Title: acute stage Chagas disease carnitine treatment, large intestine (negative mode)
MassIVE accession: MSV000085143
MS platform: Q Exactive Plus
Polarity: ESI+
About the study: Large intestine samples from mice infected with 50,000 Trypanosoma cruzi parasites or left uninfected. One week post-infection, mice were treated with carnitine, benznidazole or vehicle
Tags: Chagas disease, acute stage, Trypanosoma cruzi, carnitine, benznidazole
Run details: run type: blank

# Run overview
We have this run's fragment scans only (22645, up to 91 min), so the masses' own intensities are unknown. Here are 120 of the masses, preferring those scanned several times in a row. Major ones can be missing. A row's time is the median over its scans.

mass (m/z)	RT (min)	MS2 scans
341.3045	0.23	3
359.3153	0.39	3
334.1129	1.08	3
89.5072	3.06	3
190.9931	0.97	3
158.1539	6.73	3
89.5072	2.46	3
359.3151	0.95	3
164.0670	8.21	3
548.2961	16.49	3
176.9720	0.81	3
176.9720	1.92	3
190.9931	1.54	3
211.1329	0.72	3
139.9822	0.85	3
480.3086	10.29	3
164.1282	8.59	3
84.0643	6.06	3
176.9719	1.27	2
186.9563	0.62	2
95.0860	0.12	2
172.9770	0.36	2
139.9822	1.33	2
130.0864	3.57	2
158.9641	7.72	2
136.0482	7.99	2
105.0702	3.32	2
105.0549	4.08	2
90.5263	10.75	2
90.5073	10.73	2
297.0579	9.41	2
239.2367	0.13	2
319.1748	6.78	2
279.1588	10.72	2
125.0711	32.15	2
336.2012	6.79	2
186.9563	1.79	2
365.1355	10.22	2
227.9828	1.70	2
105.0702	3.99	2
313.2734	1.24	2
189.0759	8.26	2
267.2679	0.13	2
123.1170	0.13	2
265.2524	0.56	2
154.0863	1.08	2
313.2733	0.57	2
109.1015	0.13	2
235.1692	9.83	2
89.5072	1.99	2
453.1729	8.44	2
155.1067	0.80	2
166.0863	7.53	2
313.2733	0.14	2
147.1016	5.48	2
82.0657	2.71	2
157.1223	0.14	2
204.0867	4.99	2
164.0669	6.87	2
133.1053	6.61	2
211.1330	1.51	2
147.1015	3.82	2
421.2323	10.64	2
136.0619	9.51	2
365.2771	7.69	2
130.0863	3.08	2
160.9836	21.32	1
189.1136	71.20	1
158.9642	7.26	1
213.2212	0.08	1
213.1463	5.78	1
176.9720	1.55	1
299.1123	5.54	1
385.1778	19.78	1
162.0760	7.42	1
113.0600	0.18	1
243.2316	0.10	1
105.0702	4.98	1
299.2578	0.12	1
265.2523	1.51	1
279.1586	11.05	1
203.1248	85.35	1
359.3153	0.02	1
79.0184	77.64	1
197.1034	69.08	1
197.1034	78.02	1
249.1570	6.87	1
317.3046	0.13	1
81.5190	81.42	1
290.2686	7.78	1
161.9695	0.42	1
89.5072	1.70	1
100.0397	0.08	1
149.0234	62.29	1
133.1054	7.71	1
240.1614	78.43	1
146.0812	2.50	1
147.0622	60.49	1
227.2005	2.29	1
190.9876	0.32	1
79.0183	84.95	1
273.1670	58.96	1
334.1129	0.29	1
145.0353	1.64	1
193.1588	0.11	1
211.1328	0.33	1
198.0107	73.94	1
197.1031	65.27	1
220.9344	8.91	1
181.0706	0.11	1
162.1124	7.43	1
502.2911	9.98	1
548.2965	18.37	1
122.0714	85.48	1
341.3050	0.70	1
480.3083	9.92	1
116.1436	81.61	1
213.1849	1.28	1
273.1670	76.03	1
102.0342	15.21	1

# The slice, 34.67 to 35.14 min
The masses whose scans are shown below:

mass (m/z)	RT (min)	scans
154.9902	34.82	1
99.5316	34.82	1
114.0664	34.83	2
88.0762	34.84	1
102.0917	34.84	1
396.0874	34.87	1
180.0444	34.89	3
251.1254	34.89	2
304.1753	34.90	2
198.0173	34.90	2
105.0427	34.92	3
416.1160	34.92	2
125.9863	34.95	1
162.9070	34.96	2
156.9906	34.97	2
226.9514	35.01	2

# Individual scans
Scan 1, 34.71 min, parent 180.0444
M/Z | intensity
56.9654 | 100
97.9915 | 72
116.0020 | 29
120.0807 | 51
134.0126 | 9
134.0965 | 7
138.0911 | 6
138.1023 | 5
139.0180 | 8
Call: Likely calcium adduct ion: CaC6H10N3O+.

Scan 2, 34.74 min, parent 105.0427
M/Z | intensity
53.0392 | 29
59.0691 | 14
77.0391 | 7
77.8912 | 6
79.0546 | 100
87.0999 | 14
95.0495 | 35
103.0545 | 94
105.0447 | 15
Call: No formula scored well. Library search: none.

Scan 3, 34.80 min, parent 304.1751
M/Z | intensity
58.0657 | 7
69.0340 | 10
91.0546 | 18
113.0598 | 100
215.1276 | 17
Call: [M+NH4]+ of C14H22O6, probably C=C(C)C(=O)OCCOCCOCCOC(=O)C(=C)C.
Chance of each structure for C14H22O6 [M+NH4]+:
- 0.75 C=C(C)C(=O)OCCOCCOCCOC(=O)C(=C)C
- 0.25 not listed
Peaks:
- 69.0340: C4H5O+ (*C(=O)C(=C)C)
- 91.0546: C7H7+
- 113.0598: C6H9O2+ (*CCOC(=O)C(=C)C)
- 215.1276: C11H19O4+

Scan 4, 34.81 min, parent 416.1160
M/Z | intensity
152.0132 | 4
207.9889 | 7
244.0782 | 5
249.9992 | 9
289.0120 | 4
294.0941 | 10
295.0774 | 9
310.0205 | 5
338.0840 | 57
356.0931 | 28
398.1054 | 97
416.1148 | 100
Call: C15H23NNaO11+; most likely C15H23NO11 as [M+Na]+. No structure assigned.
Chance of each structure for C15H23NO11 [M+Na]+:
- 0.13 CC(=O)NC1C(O)CC(O)(C(=O)O)OC1C(OC(C)=O)C(O)COC(C)=O
- 0.08 CC(=O)NC1C(O)CC(O)(C(=O)O)OC1C(O)C(COC(C)=O)OC(C)=O
- 0.04 CC(=O)NC(C(O)CC(=O)C(=O)O)C(O)C(OC(C)=O)C(O)COC(C)=O
- 0.03 CC(=O)NC1C(OC(C)=O)CC(O)(C(=O)O)OC1C(O)C(O)COC(C)=O (in silico)
- 0.72 not listed
Peaks:
- 294.0941: C12H17NNaO6+
- 338.0840: C13H17NNaO8+
- 398.1054: C15H21NNaO10+
- 416.1148: C15H23NNaO11+ (precursor)

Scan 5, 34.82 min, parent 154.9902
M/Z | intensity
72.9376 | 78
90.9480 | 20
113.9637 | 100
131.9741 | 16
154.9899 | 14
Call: Reads as inorganic or metal-containing ion.

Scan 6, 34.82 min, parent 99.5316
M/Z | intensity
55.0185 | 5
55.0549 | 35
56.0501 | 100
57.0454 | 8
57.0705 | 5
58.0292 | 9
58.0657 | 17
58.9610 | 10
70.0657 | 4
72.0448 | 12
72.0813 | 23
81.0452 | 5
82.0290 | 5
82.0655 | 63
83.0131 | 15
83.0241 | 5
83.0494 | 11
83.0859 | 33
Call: No formula scored well. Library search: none.

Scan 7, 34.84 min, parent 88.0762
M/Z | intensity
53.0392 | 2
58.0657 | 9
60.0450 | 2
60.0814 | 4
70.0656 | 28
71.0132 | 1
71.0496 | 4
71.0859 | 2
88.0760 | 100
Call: C4H10NO+; most likely C4H9NO as [M+H]+. No structure assigned.
Chance of each structure for C4H9NO [M+H]+:
- 0.07 2-methylazetidin-2-ol, CC1(O)CCN1
- 0.05 3-aminobut-3-en-2-ol, C=C(N)C(C)O
- 0.03 1-imino-2-methylpropan-2-ol, CC(C)(O)C=N
- 0.85 not listed
Peaks:
- 53.0392: C4H5+
- 58.0657: C3H8N+
- 60.0450: C2H6NO+
- 60.0814: C3H10N+
- 70.0656: C4H8N+
- 71.0496: C4H7O+
- 88.0760: C4H10NO+ (precursor)

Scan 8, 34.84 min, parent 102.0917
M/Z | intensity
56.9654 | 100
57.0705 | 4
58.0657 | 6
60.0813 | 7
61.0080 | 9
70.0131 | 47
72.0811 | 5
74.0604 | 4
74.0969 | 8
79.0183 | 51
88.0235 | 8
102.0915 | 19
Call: By mass alone: 74.0969 C4H12N+, 72.0811 C4H10N+. No formula scored well. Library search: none.

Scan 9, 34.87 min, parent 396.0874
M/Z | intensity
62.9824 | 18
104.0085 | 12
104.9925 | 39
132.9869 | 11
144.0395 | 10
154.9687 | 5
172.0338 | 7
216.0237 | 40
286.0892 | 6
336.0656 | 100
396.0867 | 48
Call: Losses from the precursor: C2H4O2 to 336.0656, C6H12O6 to 216.0237. No formula scored well. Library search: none.

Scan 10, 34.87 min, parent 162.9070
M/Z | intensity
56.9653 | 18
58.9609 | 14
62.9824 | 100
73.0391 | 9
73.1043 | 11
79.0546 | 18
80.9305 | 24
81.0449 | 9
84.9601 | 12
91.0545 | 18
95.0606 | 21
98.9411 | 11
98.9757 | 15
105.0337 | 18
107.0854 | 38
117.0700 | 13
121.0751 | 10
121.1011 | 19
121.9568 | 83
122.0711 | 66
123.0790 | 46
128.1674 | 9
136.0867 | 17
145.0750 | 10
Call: No formula scored well. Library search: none.

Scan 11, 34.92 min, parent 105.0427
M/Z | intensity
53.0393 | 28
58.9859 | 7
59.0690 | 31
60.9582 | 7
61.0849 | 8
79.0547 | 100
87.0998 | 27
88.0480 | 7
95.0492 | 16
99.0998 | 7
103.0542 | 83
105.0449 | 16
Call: No formula scored well. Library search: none.

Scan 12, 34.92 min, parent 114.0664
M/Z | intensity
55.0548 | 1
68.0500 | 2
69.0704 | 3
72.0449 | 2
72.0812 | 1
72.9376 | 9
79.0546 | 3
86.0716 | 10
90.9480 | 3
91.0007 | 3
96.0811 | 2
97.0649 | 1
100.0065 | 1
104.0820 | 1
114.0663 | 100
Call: Composition C4H8N3O+; not identified further. This scan alone may not settle the call.

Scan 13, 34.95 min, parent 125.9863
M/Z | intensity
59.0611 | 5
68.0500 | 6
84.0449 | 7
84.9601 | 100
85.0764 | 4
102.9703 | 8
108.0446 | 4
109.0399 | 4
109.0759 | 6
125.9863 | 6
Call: No formula scored well. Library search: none.

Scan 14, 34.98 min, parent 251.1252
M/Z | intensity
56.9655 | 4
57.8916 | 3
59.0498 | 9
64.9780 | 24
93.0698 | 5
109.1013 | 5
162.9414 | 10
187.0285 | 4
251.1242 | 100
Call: By mass alone: 109.1013 C8H13+, 93.0698 C7H9+. No formula scored well. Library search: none.

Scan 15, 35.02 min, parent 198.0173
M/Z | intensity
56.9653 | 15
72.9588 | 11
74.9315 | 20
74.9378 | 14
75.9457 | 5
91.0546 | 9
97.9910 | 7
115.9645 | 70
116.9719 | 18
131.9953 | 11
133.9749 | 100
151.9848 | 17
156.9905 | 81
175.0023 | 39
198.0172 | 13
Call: Reads as inorganic or metal-containing ion.

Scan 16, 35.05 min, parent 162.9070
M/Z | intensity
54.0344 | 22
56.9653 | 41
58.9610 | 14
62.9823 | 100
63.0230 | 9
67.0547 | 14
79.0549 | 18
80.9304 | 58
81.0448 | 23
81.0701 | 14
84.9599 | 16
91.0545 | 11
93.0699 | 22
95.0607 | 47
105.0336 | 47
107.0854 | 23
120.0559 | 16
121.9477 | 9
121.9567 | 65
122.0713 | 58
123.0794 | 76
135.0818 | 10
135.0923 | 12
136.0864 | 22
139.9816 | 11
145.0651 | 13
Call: No formula scored well. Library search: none.

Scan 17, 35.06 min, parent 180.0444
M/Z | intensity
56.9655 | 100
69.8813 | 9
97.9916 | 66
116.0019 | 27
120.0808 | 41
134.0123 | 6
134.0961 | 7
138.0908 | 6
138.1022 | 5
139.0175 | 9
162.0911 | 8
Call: Likely calcium adduct ion: CaC6H10N3O+.

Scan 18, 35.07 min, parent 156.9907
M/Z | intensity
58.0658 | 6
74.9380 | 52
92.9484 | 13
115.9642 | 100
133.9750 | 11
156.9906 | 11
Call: Reads as inorganic or metal-containing ion.

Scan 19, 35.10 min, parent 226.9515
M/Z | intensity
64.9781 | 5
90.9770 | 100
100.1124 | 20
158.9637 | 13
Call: Reads as salt cluster ion.

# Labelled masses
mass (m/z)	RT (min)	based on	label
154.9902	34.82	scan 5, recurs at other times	probably an inorganic or metal-containing ion (perhaps background, or a peak's tail)
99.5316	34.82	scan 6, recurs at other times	unknown (perhaps background, or a peak's tail)
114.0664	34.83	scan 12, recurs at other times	probably C4H8N3O+ (perhaps background, or a peak's tail)
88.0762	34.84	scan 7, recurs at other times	probably C4H9NO [M+H]+ (perhaps background, or a peak's tail)
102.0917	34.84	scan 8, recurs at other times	unknown (perhaps background, or a peak's tail)
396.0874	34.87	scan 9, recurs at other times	unknown (perhaps background, or a peak's tail)
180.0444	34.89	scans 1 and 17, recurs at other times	probably a calcium adduct ion (perhaps background, or a peak's tail)
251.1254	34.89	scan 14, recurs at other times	unknown (perhaps background, or a peak's tail)
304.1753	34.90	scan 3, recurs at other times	likely C=C(C)C(=O)OCCOCCOCCOC(=O)C(=C)C, C14H22O6 [M+NH4]+, usually a lab contaminant (perhaps background, or a peak's tail)
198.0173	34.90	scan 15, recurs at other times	probably an inorganic or metal-containing ion (perhaps background, or a peak's tail)
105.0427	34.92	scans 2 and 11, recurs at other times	unknown (perhaps background, or a peak's tail)
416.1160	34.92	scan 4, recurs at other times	probably C15H23NO11 [M+Na]+ (perhaps background, or a peak's tail)
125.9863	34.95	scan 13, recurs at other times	unknown (perhaps background, or a peak's tail)
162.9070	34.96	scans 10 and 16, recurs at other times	unknown (perhaps background, or a peak's tail)
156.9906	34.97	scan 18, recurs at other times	probably an inorganic or metal-containing ion (perhaps background, or a peak's tail)
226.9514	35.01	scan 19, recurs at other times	probably a salt cluster ion (perhaps background, or a peak's tail)